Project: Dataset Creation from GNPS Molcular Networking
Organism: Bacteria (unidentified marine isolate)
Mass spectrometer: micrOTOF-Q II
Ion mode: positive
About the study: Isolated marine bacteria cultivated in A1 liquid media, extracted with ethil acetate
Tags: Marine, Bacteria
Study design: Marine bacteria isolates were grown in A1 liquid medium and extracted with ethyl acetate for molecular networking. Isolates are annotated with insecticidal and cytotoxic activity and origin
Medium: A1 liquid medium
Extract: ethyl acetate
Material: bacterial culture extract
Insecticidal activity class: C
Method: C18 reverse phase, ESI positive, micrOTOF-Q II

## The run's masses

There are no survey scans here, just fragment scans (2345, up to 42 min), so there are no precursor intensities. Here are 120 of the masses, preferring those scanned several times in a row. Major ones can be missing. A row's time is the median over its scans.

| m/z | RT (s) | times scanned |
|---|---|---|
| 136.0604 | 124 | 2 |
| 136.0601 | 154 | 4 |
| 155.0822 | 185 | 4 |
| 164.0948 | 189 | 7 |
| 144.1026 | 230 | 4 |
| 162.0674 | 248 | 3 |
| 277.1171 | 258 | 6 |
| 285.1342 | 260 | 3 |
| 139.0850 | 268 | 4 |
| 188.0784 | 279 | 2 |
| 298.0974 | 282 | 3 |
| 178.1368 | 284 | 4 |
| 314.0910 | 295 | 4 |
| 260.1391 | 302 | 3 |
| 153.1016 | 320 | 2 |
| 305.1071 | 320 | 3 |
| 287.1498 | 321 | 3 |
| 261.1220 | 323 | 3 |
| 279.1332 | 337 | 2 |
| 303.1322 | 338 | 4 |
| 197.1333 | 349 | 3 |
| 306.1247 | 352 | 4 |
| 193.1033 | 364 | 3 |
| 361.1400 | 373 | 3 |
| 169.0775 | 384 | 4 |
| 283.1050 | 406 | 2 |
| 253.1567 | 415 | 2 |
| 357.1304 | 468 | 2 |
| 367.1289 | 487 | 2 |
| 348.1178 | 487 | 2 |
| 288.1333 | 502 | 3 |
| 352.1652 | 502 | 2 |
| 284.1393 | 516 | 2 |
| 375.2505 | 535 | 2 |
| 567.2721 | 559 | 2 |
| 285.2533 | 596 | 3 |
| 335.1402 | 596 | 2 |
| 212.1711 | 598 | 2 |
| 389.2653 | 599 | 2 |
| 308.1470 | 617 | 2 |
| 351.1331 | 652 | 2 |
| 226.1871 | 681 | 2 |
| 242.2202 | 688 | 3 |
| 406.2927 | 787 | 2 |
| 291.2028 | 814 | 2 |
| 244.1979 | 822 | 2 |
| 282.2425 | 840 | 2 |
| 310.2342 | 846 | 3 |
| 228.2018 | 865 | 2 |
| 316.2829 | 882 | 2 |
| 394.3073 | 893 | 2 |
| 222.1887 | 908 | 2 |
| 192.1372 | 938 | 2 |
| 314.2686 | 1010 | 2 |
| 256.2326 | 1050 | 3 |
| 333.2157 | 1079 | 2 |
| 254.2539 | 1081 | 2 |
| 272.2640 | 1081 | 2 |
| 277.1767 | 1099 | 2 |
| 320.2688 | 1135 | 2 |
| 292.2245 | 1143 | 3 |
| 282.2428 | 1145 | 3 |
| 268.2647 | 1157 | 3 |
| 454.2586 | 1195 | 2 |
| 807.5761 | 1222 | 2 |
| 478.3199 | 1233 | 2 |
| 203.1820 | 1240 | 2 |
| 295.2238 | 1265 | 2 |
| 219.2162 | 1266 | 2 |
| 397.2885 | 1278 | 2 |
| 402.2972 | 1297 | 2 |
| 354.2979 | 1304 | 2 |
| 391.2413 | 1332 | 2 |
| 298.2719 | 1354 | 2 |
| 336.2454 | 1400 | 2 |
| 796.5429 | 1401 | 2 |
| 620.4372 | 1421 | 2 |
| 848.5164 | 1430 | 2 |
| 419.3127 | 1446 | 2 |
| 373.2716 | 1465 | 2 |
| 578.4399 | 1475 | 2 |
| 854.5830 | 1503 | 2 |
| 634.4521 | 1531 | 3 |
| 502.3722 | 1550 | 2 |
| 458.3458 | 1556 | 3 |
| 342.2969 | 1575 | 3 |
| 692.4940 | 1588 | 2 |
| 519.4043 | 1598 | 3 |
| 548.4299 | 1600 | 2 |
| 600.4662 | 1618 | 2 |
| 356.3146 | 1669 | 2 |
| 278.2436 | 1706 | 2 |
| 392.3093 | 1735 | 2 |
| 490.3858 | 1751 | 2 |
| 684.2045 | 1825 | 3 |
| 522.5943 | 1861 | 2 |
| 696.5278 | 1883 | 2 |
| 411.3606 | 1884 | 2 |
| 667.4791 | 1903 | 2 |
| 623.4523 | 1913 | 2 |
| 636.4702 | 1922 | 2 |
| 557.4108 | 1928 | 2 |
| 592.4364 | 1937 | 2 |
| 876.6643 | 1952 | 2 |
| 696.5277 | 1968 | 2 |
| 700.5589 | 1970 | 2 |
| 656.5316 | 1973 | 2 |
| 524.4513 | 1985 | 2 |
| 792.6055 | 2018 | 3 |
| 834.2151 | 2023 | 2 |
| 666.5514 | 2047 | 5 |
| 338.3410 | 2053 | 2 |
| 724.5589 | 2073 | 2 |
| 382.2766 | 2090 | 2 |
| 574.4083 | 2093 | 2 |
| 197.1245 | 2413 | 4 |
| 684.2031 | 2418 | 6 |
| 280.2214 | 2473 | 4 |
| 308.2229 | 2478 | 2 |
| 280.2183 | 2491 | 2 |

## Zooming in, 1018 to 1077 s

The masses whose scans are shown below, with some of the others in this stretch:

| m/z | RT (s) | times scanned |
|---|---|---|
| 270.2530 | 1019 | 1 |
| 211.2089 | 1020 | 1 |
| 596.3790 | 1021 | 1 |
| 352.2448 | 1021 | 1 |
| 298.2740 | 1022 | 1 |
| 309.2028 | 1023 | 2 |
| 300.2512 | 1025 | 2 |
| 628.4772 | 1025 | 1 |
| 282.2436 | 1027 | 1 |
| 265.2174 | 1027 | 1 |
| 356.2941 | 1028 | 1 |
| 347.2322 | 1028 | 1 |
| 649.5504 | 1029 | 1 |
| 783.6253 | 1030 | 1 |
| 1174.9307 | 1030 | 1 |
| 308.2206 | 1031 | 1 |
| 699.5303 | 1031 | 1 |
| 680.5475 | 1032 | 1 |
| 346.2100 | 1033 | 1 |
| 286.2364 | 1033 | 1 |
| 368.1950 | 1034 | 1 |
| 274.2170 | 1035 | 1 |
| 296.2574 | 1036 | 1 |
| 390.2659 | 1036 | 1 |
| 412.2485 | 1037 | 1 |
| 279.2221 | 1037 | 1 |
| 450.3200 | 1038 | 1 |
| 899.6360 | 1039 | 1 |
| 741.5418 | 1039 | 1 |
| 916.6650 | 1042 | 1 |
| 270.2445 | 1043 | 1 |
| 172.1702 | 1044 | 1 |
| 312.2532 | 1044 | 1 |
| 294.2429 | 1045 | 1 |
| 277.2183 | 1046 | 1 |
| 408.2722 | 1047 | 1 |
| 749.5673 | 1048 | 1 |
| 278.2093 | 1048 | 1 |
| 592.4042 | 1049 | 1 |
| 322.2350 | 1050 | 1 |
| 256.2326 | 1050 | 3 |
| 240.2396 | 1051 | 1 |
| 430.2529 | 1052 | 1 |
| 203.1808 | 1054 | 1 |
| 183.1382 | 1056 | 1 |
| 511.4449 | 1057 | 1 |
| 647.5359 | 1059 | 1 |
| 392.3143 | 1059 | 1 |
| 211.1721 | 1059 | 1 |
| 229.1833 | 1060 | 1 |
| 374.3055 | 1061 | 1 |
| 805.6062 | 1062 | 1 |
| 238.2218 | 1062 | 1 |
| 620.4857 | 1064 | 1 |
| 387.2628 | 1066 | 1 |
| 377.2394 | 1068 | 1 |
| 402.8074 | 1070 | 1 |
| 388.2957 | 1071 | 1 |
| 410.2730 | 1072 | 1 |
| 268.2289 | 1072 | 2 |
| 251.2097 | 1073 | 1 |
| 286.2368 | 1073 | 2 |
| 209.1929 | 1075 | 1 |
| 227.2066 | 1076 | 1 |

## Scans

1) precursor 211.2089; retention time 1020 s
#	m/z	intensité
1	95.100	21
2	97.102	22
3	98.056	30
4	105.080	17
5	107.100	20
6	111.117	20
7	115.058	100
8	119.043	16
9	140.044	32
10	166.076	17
Low-mass fragments fit 97.102 C7H13+.

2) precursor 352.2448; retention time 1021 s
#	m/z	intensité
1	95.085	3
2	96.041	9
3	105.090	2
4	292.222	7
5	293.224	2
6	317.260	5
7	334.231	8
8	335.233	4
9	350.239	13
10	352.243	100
Precursor loses H2O to 334.231, C2H4O2 to 292.222. Low-mass fragments fit 105.090 C5H13O2+.

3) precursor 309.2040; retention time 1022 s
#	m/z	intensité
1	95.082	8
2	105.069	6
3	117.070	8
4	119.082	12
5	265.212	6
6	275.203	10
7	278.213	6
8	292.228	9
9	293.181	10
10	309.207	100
Precursor loses CO2 to 265.212.

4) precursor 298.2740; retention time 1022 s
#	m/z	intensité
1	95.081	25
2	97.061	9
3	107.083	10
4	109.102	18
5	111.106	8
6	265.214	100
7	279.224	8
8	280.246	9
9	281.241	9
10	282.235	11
Tentative composition C18H36NO2+. Much of the strong signal is not assigned to this ion.

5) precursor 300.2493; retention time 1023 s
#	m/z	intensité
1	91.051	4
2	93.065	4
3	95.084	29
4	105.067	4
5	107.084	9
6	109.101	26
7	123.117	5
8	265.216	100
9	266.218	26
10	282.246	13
Assigned ions: 265.216 C17H29O2+, 123.117 C9H15+, 109.101 C8H13+, 107.084 C8H11+, 95.084 C7H11+. Ion formula C17H34NO3+; adduct and structure open.

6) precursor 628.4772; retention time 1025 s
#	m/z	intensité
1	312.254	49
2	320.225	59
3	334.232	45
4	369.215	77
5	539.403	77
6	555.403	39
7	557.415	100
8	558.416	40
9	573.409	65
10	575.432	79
Peaks explained: 575.432 C35H59O6+, 557.415 C35H57O5+. Tentative composition C35H66NO8+.

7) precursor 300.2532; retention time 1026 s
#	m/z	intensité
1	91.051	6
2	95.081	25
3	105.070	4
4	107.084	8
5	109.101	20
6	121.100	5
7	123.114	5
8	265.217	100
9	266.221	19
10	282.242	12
Ion formula C17H34NO3+; adduct and structure open.

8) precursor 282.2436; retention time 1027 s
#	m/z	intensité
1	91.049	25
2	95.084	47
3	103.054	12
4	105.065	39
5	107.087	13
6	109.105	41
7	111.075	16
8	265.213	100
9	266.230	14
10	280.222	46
Assigned ions: 265.213 C17H29O2+, 103.054 C8H7+, 95.084 C7H11+. Tentative composition C17H32NO2+. Much of the strong signal is not assigned to this ion.

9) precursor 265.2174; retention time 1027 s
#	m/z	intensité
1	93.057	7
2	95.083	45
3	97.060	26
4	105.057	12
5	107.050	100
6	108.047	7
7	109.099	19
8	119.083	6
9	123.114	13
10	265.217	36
Tentative composition C17H29O2+. This ion alone may not settle the call.

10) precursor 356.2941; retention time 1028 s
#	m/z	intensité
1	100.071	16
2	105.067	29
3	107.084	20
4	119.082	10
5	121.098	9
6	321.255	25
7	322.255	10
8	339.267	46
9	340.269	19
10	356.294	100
Precursor loses NH3 to 339.267, H2O + NH3 to 321.255. Fragment formulas: 339.267 C24H35O+, 321.255 C24H33+. Tentative composition C24H38NO+.

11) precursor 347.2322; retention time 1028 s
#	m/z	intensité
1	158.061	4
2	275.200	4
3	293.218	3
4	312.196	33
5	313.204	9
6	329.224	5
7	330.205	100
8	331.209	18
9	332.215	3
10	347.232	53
Tentative composition C20H31N2O3+.

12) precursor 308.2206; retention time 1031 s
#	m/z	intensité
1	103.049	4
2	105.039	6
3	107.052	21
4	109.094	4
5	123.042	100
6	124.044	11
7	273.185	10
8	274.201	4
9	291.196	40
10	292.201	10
Assigned ions: 291.196 C18H27O3+, 273.185 C18H25O2+, 123.042 C7H7O2+. Tentative composition C18H30NO3+.

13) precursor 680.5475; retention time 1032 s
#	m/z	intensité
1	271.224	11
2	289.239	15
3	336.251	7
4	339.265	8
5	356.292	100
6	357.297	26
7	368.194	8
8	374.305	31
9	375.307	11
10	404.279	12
Candidate ion formulas, none certain: C40H74NO7+, score 0.64. The first would be C40H73NO7 as [M+H]+. Under C40H74NO7+: assigned ions: 374.305 C24H40NO2+, 356.292 C24H38NO+, 339.265 C24H35O+, 336.251 C20H34NO3+, 271.224 C16H31O3+.

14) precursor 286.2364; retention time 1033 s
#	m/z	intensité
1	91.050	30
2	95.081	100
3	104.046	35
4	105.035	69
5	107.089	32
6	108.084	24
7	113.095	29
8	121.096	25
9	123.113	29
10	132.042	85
No annotation.

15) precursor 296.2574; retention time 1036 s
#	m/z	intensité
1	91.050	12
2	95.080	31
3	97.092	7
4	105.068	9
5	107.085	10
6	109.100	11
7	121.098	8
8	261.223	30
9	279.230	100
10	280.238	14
Precursor loses NH3 to 279.230. Tentative composition C18H34NO2+.

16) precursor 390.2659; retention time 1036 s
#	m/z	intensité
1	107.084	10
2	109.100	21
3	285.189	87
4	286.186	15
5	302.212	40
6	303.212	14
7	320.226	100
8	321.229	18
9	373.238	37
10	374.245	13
Precursor loses NH3 to 373.238.

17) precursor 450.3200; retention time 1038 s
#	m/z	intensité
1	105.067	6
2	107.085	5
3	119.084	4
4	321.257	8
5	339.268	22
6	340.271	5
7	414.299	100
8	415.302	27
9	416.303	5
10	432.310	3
Ion formula C26H44NO5+; adduct and structure open.

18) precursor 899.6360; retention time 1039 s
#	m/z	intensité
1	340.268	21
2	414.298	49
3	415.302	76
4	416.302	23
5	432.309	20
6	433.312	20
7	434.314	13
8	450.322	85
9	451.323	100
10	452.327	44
Ion formula C52H87N2O10+; adduct and structure open.

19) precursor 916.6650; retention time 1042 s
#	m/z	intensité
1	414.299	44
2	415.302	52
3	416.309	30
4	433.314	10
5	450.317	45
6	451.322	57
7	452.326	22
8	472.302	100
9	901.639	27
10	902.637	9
Ion formula C52H90N3O10+; adduct and structure open. This ion alone may not settle the call.

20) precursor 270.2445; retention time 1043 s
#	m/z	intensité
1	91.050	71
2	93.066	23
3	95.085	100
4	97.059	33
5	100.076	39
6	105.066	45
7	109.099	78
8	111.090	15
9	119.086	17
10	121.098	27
Tentative composition C16H32NO2+. Much of the strong signal is not assigned to this ion.

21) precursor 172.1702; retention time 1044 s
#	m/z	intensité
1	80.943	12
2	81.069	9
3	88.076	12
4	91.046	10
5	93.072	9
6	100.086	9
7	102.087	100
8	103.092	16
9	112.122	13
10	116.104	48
Likely formula C10H21NO ([M+H]+, ion C10H22NO+). Much of the strong signal is not assigned to this ion.

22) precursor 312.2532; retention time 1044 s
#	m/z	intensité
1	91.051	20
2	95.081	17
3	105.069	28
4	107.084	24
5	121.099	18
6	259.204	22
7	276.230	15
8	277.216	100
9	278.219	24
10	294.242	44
Ion formula C18H34NO3+; adduct and structure open.

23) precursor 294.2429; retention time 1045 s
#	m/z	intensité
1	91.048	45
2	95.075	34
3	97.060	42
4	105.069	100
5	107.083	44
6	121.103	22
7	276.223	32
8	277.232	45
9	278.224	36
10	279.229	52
Tentative composition C18H32NO2+. Much of the strong signal is not assigned to this ion.

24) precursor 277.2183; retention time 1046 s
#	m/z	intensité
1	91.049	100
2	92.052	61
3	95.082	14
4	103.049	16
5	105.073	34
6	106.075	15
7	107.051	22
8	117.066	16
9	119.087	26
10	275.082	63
Ion formula C18H29O2+; adduct and structure open. Possibly formed in the source. Much of the strong signal is not assigned to this ion.

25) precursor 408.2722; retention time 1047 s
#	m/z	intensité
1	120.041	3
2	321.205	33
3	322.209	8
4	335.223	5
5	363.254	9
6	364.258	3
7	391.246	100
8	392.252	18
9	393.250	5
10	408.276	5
Precursor loses NH3 to 391.246. Candidate ion formulas, none certain: C23H38NO5+, score 0.63; C21H39NNaO5+, score 0.09. The first would be C23H34O5 as [M+NH4]+.

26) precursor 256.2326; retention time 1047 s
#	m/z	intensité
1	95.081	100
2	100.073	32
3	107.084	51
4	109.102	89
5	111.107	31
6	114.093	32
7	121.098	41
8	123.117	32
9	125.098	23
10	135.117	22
No annotation.

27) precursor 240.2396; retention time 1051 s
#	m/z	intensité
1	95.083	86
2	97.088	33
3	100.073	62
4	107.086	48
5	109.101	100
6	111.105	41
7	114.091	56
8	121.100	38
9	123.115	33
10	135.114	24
No confident match or formula.

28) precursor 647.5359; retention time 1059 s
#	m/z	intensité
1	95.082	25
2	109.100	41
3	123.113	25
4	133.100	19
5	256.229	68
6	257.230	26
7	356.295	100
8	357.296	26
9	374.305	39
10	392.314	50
Tentative composition C39H71N2O5+.

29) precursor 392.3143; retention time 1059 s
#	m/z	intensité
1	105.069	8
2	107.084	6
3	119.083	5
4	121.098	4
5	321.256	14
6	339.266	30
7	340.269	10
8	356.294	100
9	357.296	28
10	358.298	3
Likely formula C24H41NO3 ([M+H]+, ion C24H42NO3+).
Ranked candidates for C24H41NO3 [M+H]+: 0.24 CC(CCC(N)=O)C1CCC2C3CCC4CC(O)CCC4(C)C3CC(O)C12C; 0.11 CC(CCC(N)=O)C1CCC2C3C(O)CC4CC(O)CCC4(C)C3CCC12C; 0.04 CC(CCC(N)=O)C1CCC2C3CC(O)C4CC(O)CCC4(C)C3CCC12C (in silico); 0.61 something else

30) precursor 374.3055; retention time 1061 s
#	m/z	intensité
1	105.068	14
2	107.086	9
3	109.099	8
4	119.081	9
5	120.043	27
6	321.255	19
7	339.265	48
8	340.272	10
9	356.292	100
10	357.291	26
Appears at about the same time as scan 29, and the two masses fit one molecule, C24H41NO3, as [M+H]+ there and [M+H-H2O]+ here. So this ion is probably C24H40NO2+.

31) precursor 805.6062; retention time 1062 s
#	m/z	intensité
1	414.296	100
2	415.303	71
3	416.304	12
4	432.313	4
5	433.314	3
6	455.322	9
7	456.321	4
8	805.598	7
Elutes with scan 29, and the two masses fit one molecule, C24H41NO3, as [M+H]+ there and [2M+Na]+ here. The ion is then C48H82N2NaO6+.

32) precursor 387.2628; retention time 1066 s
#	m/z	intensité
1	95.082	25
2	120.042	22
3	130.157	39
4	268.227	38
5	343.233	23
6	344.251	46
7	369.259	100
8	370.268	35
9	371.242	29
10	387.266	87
Low-mass fragments fit 130.157 C8H20N+.

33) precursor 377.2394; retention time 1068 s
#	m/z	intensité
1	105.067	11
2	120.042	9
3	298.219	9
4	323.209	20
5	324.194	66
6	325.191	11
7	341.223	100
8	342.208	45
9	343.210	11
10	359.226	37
Precursor loses H2O to 359.226. Candidate ion formulas, none certain: C21H33N2O4+, score 0.18.

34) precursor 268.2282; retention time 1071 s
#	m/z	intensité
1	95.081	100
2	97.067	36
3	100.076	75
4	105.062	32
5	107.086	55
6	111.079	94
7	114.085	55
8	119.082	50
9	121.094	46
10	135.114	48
Assigned ions: 111.079 C7H11O+, 107.086 C8H11+, 100.076 C5H10NO+. Tentative composition C16H30NO2+. Much of the strong signal is not assigned to this ion.

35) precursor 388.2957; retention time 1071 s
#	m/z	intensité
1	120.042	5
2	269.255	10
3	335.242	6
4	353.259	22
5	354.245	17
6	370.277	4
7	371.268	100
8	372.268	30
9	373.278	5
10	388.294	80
Precursor loses NH3 to 371.268, H2O + NH3 to 353.259. Candidate ion formulas, none certain: C23H38N3O2+, score 0.81. The first would be C23H37N3O2 as [M+H]+.

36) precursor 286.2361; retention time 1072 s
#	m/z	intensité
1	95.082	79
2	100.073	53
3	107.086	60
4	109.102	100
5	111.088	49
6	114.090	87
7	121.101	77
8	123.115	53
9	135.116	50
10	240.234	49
Tentative composition C16H32NO3+. This ion alone may not settle the call.

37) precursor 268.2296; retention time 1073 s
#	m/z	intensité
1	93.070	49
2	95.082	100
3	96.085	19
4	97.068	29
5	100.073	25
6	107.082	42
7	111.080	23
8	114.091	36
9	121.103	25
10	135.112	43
Peaks explained: 114.091 C6H12NO+, 93.070 C7H9+. Tentative composition C16H30NO2+. Much of the strong signal is not assigned to this ion.

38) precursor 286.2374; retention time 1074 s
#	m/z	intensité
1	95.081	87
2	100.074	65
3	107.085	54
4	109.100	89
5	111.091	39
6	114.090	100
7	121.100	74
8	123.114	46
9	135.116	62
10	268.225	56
Peaks explained: 268.225 C16H30NO2+, 135.116 C10H15+, 121.100 C9H13+, 114.090 C6H12NO+, 109.100 C8H13+, 100.074 C5H10NO+. Ion formula C16H32NO3+; adduct and structure open.

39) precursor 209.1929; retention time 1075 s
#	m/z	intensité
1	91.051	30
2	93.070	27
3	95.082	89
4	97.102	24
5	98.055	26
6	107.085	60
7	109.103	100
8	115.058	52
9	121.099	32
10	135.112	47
Low-mass fragments fit 97.102 C7H13+.

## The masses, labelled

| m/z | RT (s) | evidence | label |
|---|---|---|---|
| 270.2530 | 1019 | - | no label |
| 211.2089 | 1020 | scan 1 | no label |
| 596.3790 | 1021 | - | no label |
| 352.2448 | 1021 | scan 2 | no label |
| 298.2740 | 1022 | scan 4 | tentatively C18H36NO2+ (the spectrum may be mixed) |
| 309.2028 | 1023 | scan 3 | no label |
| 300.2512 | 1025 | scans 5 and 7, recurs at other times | C17H34NO3+ (perhaps background, or a peak's tail) |
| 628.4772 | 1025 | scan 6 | tentatively C35H66NO8+ |
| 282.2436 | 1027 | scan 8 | tentatively C17H32NO2+ (the spectrum may be mixed) |
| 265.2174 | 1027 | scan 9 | tentatively C17H29O2+ |
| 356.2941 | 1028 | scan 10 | tentatively C24H38NO+ |
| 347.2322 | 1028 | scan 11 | tentatively C20H31N2O3+ |
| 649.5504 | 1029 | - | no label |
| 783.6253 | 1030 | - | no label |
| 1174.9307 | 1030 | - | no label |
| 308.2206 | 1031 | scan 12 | tentatively C18H30NO3+ |
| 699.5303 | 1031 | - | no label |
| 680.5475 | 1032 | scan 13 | no label |
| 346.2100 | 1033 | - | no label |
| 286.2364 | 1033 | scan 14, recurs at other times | no label (perhaps background, or a peak's tail) |
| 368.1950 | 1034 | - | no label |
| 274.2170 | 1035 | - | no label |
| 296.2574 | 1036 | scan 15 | tentatively C18H34NO2+ |
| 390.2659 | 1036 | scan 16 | no label |
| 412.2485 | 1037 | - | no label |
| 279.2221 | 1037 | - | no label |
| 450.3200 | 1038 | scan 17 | C26H44NO5+ |
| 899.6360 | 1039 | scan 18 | C52H87N2O10+ |
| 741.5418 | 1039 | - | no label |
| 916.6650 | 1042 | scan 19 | probably C52H90N3O10+ |
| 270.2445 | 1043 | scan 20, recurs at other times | tentatively C16H32NO2+ (the spectrum may be mixed) (perhaps background, or a peak's tail) |
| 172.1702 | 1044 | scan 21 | probably C10H21NO [M+H]+ (the spectrum may be mixed) |
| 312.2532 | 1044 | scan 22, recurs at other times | C18H34NO3+ (perhaps background, or a peak's tail) |
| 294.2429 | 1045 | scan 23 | tentatively C18H32NO2+ (the spectrum may be mixed) |
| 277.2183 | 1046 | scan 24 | probably C18H29O2+ (the spectrum may be mixed) |
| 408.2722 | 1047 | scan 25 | no label |
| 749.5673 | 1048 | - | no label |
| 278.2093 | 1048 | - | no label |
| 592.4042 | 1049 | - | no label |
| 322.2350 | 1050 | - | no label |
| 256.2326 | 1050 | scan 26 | no label |
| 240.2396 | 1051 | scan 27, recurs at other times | no label (perhaps background, or a peak's tail) |
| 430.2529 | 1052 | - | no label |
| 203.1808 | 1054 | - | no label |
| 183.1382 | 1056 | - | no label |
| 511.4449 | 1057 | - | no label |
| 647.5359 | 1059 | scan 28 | tentatively C39H71N2O5+ |
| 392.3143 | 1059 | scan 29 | probably C24H41NO3 [M+H]+ |
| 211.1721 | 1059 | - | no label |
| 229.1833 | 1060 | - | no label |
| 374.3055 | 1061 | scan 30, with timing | probably [M+H-H2O]+ of the molecule that gives 392.3143 (C24H41NO3) |
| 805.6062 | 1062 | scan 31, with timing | probably [2M+Na]+ of the molecule that gives 392.3143 (C24H41NO3) |
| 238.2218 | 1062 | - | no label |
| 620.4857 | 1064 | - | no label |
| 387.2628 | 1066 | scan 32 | no label |
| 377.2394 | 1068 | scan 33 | no label |
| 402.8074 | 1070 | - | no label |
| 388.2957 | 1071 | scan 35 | no label |
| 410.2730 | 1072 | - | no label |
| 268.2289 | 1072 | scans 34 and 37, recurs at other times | tentatively C16H30NO2+ (the spectrum may be mixed) (perhaps background, or a peak's tail) |
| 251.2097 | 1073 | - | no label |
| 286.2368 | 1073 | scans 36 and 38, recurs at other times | tentatively C16H32NO3+ (perhaps background, or a peak's tail) |
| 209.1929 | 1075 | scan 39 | no label |
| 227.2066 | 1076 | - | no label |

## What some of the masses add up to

- At 1059 s, 3 masses probably come from one molecule, C24H41NO3: 392.3143 [M+H]+, 374.3055 [M+H-H2O]+ and 805.6062 [2M+Na]+.